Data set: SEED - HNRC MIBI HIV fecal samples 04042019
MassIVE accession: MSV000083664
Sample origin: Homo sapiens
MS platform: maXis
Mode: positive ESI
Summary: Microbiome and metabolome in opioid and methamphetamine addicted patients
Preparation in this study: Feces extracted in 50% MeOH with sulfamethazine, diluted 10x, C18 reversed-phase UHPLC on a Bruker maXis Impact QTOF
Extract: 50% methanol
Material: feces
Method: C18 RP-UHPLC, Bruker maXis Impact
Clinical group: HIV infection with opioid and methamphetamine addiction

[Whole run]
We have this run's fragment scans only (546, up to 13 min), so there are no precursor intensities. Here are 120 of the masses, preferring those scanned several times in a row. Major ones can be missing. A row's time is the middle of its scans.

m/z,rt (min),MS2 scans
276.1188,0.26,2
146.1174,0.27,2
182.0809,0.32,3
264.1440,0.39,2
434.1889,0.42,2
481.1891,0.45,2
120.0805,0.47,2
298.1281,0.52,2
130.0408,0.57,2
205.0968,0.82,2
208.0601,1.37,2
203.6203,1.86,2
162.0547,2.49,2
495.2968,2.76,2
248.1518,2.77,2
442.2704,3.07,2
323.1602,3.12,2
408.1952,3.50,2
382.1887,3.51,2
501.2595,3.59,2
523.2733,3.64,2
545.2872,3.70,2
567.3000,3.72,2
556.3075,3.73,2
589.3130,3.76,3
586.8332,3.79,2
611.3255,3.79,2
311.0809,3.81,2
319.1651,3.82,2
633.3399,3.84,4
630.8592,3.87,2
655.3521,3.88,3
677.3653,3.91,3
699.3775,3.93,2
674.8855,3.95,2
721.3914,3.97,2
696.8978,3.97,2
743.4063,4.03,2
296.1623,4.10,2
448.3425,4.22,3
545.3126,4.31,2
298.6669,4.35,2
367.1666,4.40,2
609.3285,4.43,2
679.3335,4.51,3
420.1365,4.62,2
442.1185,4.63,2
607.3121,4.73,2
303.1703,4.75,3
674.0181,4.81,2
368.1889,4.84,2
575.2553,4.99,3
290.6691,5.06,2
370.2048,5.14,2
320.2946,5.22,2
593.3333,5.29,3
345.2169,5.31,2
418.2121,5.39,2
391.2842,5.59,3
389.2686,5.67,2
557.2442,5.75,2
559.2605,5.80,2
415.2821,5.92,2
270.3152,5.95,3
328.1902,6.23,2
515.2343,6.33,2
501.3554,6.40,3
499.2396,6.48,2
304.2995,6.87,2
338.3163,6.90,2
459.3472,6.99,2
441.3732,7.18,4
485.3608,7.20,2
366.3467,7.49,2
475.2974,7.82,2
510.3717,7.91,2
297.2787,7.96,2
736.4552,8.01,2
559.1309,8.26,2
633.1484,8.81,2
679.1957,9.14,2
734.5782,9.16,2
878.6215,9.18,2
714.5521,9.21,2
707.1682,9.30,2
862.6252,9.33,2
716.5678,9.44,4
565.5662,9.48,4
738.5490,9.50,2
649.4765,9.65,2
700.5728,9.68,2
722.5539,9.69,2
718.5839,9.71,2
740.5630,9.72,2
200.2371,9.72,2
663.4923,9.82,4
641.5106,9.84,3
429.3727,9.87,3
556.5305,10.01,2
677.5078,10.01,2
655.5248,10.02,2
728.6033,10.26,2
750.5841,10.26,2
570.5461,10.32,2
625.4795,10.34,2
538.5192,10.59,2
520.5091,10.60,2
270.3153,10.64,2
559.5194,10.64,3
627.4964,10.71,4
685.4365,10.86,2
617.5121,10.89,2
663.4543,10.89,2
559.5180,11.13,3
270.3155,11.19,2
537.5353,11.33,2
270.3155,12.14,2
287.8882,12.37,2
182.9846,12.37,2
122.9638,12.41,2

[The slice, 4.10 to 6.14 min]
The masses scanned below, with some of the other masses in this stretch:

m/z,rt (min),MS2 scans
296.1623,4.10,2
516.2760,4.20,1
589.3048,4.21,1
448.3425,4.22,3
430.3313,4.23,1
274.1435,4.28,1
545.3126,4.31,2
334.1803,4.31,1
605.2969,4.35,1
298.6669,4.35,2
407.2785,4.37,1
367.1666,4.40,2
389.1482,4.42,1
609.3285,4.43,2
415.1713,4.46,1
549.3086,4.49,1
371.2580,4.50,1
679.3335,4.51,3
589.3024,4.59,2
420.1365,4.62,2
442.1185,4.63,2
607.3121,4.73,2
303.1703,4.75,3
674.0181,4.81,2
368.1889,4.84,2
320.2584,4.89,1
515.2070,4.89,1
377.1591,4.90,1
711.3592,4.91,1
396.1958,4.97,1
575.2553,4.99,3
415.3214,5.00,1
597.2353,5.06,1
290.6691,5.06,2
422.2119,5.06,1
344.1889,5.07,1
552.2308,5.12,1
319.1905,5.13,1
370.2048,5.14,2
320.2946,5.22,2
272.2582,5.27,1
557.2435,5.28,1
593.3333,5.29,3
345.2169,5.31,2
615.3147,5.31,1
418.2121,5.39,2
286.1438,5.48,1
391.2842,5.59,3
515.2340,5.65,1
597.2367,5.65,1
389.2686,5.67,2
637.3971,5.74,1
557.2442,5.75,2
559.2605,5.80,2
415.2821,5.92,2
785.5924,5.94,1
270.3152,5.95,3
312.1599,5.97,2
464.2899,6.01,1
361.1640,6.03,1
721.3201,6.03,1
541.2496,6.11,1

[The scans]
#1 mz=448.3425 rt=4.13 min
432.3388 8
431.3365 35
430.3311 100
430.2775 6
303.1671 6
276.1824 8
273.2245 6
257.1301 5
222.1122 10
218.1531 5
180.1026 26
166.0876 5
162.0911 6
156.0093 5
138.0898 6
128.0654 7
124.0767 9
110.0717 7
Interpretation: Tentative composition C27H46NO4+.
Fragment ions: 162.0911 = C10H12NO+ | 180.1026 = C10H14NO2+ | 218.1531 = C14H20NO+ | 222.1122 = C12H16NO3+ | 430.3311 = C27H44NO3+

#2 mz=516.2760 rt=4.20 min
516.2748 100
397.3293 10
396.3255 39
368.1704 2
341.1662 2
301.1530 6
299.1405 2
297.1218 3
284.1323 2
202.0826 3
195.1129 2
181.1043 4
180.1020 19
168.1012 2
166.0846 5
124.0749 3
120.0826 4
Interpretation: Ion formula C27H43NNaO5S+; adduct and structure open. A better scan would help confirm this.

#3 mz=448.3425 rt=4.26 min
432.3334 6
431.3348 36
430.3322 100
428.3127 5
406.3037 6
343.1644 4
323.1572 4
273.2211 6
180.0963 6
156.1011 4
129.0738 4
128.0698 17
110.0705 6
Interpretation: Ion formula C27H46NO4+; adduct and structure open. A better scan would help confirm this.

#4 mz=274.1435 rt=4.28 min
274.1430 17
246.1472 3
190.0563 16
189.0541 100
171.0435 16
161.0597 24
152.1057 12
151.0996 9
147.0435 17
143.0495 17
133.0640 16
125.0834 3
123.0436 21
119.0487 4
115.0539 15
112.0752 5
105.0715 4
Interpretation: Ion formula C16H20NO3+; adduct and structure open.
Fragment ions: 112.0752 = C6H10NO+ | 115.0539 = C9H7+ | 123.0436 = C7H7O2+ | 133.0640 = C9H9O+ | 143.0495 = C10H7O+ | 147.0435 = C9H7O2+ | 161.0597 = C10H9O2+ | 171.0435 = C11H7O2+ | 189.0541 = C11H9O3+ | 274.1430 = C16H20NO3+ (precursor)

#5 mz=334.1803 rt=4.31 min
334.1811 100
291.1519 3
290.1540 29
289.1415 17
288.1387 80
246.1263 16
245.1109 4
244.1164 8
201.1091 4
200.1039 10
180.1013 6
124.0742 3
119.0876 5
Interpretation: Tentative composition C22H24NO2+. Another ion of the same compound would help confirm this.
Fragment ions: 180.1013 = C10H14NO2+ | 288.1387 = C20H18NO+ | 290.1540 = C20H20NO+ | 334.1811 = C22H24NO2+ (precursor)

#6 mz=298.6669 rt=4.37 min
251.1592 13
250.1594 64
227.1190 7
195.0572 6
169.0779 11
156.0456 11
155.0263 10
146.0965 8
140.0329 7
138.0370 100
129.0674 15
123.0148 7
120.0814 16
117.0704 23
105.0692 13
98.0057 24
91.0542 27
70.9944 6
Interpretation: Small ions: 91.0542 C7H7+. Possible markers: 91.0542 (benzyl or tropylium).

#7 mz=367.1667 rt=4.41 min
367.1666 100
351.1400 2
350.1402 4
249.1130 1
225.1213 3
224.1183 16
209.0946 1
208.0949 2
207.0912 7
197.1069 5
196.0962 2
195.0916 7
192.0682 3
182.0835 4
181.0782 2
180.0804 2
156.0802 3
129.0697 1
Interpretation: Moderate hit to Rilpivirine, N(c1ccnc(Nc2ccc(C#N)cc2)n1)c1c(C)cc(C=CC#N)cc1C; C22H18N6 as [M+H]+. The formula is firmer than the structure. Belongs to Benzene and substituted derivatives.
Fragment ions: 129.0697 = C10H9+ | 156.0802 = C11H10N+ | 180.0804 = C13H10N+ | 182.0835 = C12H10N2+• | 192.0682 = C13H8N2+• | 195.0916 = C13H11N2+ | 197.1069 = C13H13N2+ | 207.0912 = C14H11N2+ | 224.1183 = C14H14N3+ | 249.1130 = C15H13N4+ | 350.1402 = C22H16N5+ | 367.1666 = C22H19N6+ (precursor)

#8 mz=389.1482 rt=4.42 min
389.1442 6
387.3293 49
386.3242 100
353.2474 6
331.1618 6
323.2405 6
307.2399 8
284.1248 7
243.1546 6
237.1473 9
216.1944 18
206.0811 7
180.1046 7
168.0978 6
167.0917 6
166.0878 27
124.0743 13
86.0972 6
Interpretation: Elutes with scan 7, and together they fit one molecule, C22H18N6, as [M+H]+ there and [M+Na]+ here. That would make the ion C22H18N6Na+.

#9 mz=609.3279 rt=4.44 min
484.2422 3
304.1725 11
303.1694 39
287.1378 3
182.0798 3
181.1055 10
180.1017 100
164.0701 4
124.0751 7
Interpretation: Likely formula C33H44N4O7 ([M+H]+, ion C33H45N4O7+). Likely class: Tetrapyrroles and derivatives.
Fragment ions: 124.0751 = C7H10NO+ | 180.1017 = C10H14NO2+ | 303.1694 = C17H23N2O3+

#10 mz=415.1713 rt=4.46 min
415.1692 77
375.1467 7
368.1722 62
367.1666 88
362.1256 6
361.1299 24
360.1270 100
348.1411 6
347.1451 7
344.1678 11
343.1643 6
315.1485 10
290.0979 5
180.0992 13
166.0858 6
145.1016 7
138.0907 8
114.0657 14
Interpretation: Precursor loses CH4S to 367.1666. Small ions: 138.0907 C8H12NO+, 114.0657 C4H8N3O+.

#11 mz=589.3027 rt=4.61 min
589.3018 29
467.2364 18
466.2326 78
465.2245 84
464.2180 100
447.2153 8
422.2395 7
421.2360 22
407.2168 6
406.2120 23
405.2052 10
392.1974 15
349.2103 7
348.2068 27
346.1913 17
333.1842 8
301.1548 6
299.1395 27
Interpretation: Likely formula C33H40N4O6 ([M+H]+, ion C33H41N4O6+). Likely class: Tetrapyrroles and derivatives.
Possible structures for C33H40N4O6 [M+H]+ (probability): CC=C1C(=CC2=NC(=Cc3[nH]c(CC4NC(=O)C(CC)=C4C)c(C)c3CCC(=O)O)C(CCC(=O)O)=C2C)NC(=O)C1C (in silico) (13%) | not listed (87%)
Fragment ions: 299.1395 = C17H19N2O3+ | 301.1548 = C17H21N2O3+ | 333.1842 = C23H25O2+ | 346.1913 = C22H24N3O+ | 348.2068 = C22H26N3O+ | 405.2052 = C26H29O4+ | 406.2120 = C24H28N3O3+ | 421.2360 = C27H33O4+ | 447.2153 = C28H31O5+ | 464.2180 = C26H30N3O5+ | 465.2245 = C26H31N3O5+• | 466.2326 = C26H32N3O5+ | 589.3018 = C33H41N4O6+ (precursor)

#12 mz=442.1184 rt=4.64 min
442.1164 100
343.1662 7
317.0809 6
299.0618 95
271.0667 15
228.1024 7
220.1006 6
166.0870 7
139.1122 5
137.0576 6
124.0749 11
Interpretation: Likely Dolutegravir, CC1CCOC2Cn3cc(C(=O)NCc4ccc(F)cc4F)c(=O)c(O)c3C(=O)N12 (C20H19F2N3O5, [M+Na]+). A better scan would help confirm this.
Possible structures for C20H19F2N3O5 [M+Na]+ (probability): Dolutegravir, CC1CCOC2Cn3cc(C(=O)NCc4ccc(F)cc4F)c(=O)c(O)c3C(=O)N12 (76%) | CC1COC2Cn3cc(CC(=O)NCc4ccc(F)cc4F)c(=O)c(O)c3C(=O)N12 (4%) | not listed (20%)
Fragment ions: 124.0749 = C7H10NO+ | 137.0576 = C6H10NaO2+ | 139.1122 = C9H15O+ | 317.0809 = C17H14FO5+ | 442.1164 = C20H19F2N3NaO5+ (precursor)

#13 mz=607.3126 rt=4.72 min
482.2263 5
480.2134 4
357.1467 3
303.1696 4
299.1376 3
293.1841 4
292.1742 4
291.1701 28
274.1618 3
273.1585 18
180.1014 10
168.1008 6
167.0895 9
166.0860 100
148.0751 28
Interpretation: Likely formula C33H42N4O7 ([M+H]+, ion C33H43N4O7+). Likely class: Tetrapyrroles and derivatives.
Fragment ions: 148.0751 = C9H10NO+ | 166.0860 = C9H12NO2+ | 168.1008 = C9H14NO2+ | 180.1014 = C10H14NO2+ | 273.1585 = C16H21N2O2+ | 291.1701 = C16H23N2O3+

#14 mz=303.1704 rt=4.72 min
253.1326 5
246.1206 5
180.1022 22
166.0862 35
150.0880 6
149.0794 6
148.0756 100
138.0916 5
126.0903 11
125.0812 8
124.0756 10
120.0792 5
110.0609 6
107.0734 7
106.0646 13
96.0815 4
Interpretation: Tentatively trichostatin A, CC(C=CC(=O)NO)=CC(C)C(=O)c1ccc(N(C)C)cc1 or a related isomer (C17H22N2O3, [M+H]+).
Possible structures for C17H22N2O3 [M+H]+ (probability): trichostatin A, CC(C=CC(=O)NO)=CC(C)C(=O)c1ccc(N(C)C)cc1 (23%) | C=CC1=C(C)C(Cc2[nH]cc(CCC(=O)OC)c2C)NC1=O (8%) | COCCc1cc(N)cc(Cc2cc(N)cc(C)c2O)c1O (5%) | not listed (64%)
Fragment ions: 96.0815 = C6H10N+ | 106.0646 = C7H8N+ | 124.0756 = C7H10NO+ | 126.0903 = C7H12NO+ | 138.0916 = C8H12NO+ | 148.0756 = C9H10NO+ | 166.0862 = C9H12NO2+ | 180.1022 = C10H14NO2+ | 253.1326 = C16H17N2O+

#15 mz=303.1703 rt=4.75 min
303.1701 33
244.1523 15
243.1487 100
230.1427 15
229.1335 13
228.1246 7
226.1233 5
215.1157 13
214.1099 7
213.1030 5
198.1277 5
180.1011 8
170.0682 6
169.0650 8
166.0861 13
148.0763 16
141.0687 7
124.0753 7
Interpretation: Tentatively CCC1=C(C)C(=O)NC1=Cc1[nH]c(C)c(CCC(=O)O)c1C or a related isomer (C17H22N2O3, [M+H]+). Likely class: Tetrapyrroles and derivatives.
Possible structures for C17H22N2O3 [M+H]+ (probability): CCC1=C(C)C(=O)NC1=Cc1[nH]c(C)c(CCC(=O)O)c1C (10%) | CCC1=C(CC)C(=Cc2[nH]cc(CCC(=O)O)c2C)NC1=O (4%) | CCC1=C(C)C(=O)NC1=Cc1cc(C)c(CCCC(=O)O)[nH]1 (3%) | not listed (83%)
Fragment ions: 124.0753 = C7H10NO+ | 141.0687 = C11H9+ | 148.0763 = C9H10NO+ | 166.0861 = C9H12NO2+ | 169.0650 = C12H9O+ | 180.1011 = C10H14NO2+ | 198.1277 = C14H16N+ | 229.1335 = C14H17N2O+ | 243.1487 = C15H19N2O+ | 303.1701 = C17H23N2O3+ (precursor)

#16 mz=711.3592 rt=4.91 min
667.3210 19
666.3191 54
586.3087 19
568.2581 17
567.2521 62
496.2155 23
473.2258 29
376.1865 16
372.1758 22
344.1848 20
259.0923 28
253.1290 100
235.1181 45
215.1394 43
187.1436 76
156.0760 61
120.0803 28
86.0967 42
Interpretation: Small ions: 120.0803 C8H10N+, 86.0967 C5H12N+. Possible markers: 120.0803 (phenylalanine immonium), 86.0967 (leucine or isoleucine immonium).

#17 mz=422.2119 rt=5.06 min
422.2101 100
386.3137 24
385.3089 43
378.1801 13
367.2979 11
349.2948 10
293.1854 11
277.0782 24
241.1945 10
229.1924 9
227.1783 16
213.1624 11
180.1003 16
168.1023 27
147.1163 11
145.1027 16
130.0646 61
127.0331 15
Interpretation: Small ions: 147.1163 C11H15+, 130.0646 C9H8N+. Possible markers: 130.0646 (indole methylene).

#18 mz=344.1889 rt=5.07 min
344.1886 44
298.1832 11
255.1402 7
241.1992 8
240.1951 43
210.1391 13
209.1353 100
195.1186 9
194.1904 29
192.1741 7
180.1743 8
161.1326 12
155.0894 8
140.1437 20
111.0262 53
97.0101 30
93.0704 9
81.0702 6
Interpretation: Ion formula C17H30NO4S+; adduct and structure open. Likely class: Carboxylic acids and derivatives.
Fragment ions: 81.0702 = C6H9+ | 93.0704 = C7H9+ | 97.0101 = C5H5S+ | 111.0262 = C6H7S+ | 140.1437 = C9H18N+ | 155.0894 = C9H15S+ | 161.1326 = C12H17+ | 180.1743 = C12H22N+ | 192.1741 = C13H22N+ | 194.1904 = C13H24N+ | 209.1353 = C13H21S+ | 240.1951 = C14H26NO2+ | 255.1402 = C14H23O2S+ | 298.1832 = C16H28NO2S+ | 344.1886 = C17H30NO4S+ (precursor)

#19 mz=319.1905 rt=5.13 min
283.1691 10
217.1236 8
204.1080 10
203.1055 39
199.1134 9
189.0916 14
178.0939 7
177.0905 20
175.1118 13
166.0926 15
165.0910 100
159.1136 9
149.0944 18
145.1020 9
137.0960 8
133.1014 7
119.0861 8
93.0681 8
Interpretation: Likely formula C19H26O4 ([M+H]+, ion C19H27O4+).
Fragment ions: 119.0861 = C9H11+ | 133.1014 = C10H13+ | 137.0960 = C9H13O+ | 165.0910 = C10H13O2+ | 175.1118 = C12H15O+ | 177.0905 = C11H13O2+ | 189.0916 = C12H13O2+ | 203.1055 = C13H15O2+ | 283.1691 = C19H23O2+

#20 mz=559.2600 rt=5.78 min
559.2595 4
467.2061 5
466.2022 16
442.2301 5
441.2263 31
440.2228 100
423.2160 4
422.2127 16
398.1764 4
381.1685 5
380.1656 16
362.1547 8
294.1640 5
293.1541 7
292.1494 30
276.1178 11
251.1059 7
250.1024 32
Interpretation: Likely formula C33H35FN2O5 ([M+H]+, ion C33H36FN2O5+). Likely class: Pyrroles.
Fragment ions: 250.1024 = C17H13FN+ | 276.1178 = C19H15FN+ | 292.1494 = C20H19FN+ | 294.1640 = C20H21FN+ | 362.1547 = C23H21FNO2+ | 380.1656 = C23H23FNO3+ | 398.1764 = C23H25FNO4+ | 422.2127 = C26H29FNO3+ | 440.2228 = C26H31FNO4+ | 466.2022 = C27H29FNO5+ | 559.2595 = C33H36FN2O5+ (precursor)

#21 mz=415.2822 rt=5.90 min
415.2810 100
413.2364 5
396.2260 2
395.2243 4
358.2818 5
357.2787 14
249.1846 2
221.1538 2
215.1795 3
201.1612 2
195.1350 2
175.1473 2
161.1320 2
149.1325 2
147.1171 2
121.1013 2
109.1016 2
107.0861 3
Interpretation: [M+Na]+ of C24H40O4: ChenoDeoxyCholic acid, CC(CCC(=O)O)C1CCC2C3C(O)CC4CC(O)CCC4(C)C3CCC12C, or an isomer much like it. Likely class: Steroids and steroid derivatives.
Fragment ions: 107.0861 = C8H11+ | 109.1016 = C8H13+ | 121.1013 = C9H13+ | 147.1171 = C11H15+ | 149.1325 = C11H17+ | 161.1320 = C12H17+ | 175.1473 = C13H19+ | 195.1350 = C10H20NaO2+ | 215.1795 = C16H23+ | 221.1538 = C14H21O2+ | 249.1846 = C16H25O2+ | 357.2787 = C24H37O2+ | 415.2810 = C24H40NaO4+ (precursor)

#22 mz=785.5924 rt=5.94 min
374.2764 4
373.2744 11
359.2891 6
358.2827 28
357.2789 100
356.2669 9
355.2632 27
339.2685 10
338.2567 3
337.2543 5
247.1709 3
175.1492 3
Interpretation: Appears at about the same time as scan 21, and the two masses fit one molecule, C24H40O4, as [M+Na]+ there and [2M+H]+ here. So this ion is probably C48H81O8+.
Fragment ions: 339.2685 = C24H35O+ | 355.2632 = C24H35O2+ | 357.2789 = C24H37O2+

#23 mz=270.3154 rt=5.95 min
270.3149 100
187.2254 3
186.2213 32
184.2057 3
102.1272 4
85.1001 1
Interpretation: Ion formula C18H40N+; adduct and structure open. Likely class: Organonitrogen compounds.
Fragment ions: 85.1001 = C6H13+ | 102.1272 = C6H16N+ | 184.2057 = C12H26N+ | 186.2213 = C12H28N+ | 270.3149 = C18H40N+ (precursor)

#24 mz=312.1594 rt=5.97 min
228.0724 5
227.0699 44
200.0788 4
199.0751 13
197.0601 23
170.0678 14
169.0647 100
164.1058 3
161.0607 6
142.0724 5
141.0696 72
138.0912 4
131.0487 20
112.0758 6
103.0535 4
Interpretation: Ion formula C19H22NO3+; adduct and structure open. Likely class: Benzodioxoles.
Fragment ions: 103.0535 = C8H7+ | 112.0758 = C6H10NO+ | 131.0487 = C9H7O+ | 141.0696 = C11H9+ | 169.0647 = C12H9O+ | 197.0601 = C13H9O2+ | 199.0751 = C13H11O2+ | 227.0699 = C14H11O3+

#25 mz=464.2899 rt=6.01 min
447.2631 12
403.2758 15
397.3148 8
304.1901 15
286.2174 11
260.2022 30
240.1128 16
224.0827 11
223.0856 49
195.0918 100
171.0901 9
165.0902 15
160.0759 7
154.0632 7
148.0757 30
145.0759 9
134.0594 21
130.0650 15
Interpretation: Precursor loses NH3 to 447.2631. Small ions: 145.0759 C9H9N2+, 134.0594 C8H8NO+, 130.0650 C9H8N+. Possible markers: 130.0650 (indole methylene).

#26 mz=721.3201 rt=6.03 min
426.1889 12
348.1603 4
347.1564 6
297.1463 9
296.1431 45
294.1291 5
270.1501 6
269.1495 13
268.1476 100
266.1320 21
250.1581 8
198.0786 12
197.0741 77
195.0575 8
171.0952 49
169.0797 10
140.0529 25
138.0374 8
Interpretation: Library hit: Ritonavir; C37H48N6O5S2; [M+H]+; N(C)(Cc1csc(C(C)C)n1)C(=O)NC(C(=O)NC(Cc1ccccc1)CC(O)C(Cc1ccccc1)NC(=O)OCc1cncs1)C(C)C. Compound class: Organic acids and derivatives > Carboxylic acids and derivatives.
Fragment ions: 140.0529 = C7H10NS+ from *Cc1csc(C(C)C)n1 | 169.0797 = C8H13N2S+ from *N(C)Cc1csc(C(C)C)n1 | 171.0952 = C8H15N2S+ from *N(C)Cc1csc(C(C)C)n1 | 197.0741 = C9H13N2OS+ from *C(=O)N(C)Cc1csc(C(C)C)n1 | 268.1476 = C13H22N3OS+ from *C(NC(=O)N(C)Cc1csc(C(C)C)n1)C(C)C

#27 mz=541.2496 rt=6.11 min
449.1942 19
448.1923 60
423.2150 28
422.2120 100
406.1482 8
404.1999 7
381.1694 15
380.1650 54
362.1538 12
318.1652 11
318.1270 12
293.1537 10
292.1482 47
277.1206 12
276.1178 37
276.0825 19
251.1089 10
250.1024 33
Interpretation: Ion formula C33H34FN2O4+; adduct and structure open. Likely class: Pyrroles.
Fragment ions: 250.1024 = C17H13FN+ | 276.0825 = C18H11FNO+ | 276.1178 = C19H15FN+ | 292.1482 = C20H19FN+ | 318.1270 = C24H16N+ | 318.1652 = C22H21FN+ | 404.1999 = C29H26NO+

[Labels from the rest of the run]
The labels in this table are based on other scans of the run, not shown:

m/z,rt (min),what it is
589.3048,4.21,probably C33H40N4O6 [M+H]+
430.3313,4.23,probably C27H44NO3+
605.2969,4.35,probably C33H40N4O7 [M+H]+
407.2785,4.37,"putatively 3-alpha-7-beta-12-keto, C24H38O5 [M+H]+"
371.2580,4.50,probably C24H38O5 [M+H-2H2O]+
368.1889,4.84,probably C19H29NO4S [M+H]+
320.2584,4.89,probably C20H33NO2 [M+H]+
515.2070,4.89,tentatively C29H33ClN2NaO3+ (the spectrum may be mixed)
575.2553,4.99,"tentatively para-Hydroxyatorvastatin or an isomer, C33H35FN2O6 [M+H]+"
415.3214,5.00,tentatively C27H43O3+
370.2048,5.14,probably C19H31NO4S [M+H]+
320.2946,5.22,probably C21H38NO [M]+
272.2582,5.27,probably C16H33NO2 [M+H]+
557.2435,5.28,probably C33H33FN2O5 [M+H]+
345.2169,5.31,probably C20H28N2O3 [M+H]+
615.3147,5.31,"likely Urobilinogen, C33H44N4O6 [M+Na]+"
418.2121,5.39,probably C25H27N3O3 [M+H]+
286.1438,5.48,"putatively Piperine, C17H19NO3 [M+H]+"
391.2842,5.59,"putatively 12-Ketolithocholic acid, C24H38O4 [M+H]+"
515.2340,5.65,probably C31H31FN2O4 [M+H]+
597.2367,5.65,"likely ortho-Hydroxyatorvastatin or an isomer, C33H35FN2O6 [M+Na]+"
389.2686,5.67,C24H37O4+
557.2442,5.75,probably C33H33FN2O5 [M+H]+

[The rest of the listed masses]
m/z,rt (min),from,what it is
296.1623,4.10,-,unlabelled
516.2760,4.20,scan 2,probably C27H43NNaO5S+
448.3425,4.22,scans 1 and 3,tentatively C27H46NO4+
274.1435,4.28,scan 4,C16H20NO3+
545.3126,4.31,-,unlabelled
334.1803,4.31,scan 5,tentatively C22H24NO2+
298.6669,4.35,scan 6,unlabelled
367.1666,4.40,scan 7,"tentatively Rilpivirine or an isomer, C22H18N6 [M+H]+"
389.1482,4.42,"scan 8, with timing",probably [M+Na]+ of the molecule that gives 367.1666 (tentatively Rilpivirine or an isomer)
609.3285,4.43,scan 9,probably C33H44N4O7 [M+H]+
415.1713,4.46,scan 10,unlabelled
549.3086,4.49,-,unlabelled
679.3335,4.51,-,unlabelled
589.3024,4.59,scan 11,probably C33H40N4O6 [M+H]+
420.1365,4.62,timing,probably [M+H]+ of the molecule that gives 442.1185 (likely Dolutegravir)
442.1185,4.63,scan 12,"likely Dolutegravir, C20H19F2N3O5 [M+Na]+"
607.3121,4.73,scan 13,probably C33H42N4O7 [M+H]+
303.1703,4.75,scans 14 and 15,"tentatively trichostatin A or an isomer, C17H22N2O3 [M+H]+"
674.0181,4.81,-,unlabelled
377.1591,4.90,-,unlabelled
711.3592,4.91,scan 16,unlabelled
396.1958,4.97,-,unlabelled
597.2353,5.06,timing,probably [M+Na]+ of the molecule that gives 575.2553 (tentatively para-Hydroxyatorvastatin or an isomer)
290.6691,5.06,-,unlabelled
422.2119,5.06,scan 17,unlabelled
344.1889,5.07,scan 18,C17H30NO4S+
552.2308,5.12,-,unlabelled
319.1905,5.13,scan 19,probably C19H26O4 [M+H]+
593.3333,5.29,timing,probably [M+H]+ of the molecule that gives 615.3147 (likely Urobilinogen)
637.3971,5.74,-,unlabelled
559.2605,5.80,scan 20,probably C33H35FN2O5 [M+H]+
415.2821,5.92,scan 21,"ChenoDeoxyCholic acid or an isomer, C24H40O4 [M+Na]+"
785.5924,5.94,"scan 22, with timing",probably [2M+H]+ of the molecule that gives 415.2821 (ChenoDeoxyCholic acid or an isomer)
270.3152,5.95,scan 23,C18H40N+
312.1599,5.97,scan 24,C19H22NO3+
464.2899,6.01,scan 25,unlabelled
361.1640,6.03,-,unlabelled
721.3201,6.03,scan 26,"putatively Ritonavir, C37H48N6O5S2 [M+H]+"
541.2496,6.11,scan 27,C33H34FN2O4+

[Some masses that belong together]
- At 4.40 min, 2 masses probably come from one molecule, tentatively Rilpivirine or an isomer (C22H18N6): 367.1666 [M+H]+ and 389.1482 [M+Na]+.
- At 4.63 min, 2 masses probably come from one molecule, likely Dolutegravir (C20H19F2N3O5): 442.1185 [M+Na]+ and 420.1365 [M+H]+.
- At 4.99 min, 2 masses probably come from one molecule, tentatively para-Hydroxyatorvastatin or an isomer (C33H35FN2O6): 575.2553 [M+H]+ and 597.2353 [M+Na]+.
- At 5.31 min, 2 masses probably come from one molecule, likely Urobilinogen (C33H44N4O6): 615.3147 [M+Na]+ and 593.3333 [M+H]+.
- At 5.92 min, 2 masses probably come from one molecule, ChenoDeoxyCholic acid or an isomer (C24H40O4): 415.2821 [M+Na]+ and 785.5924 [2M+H]+.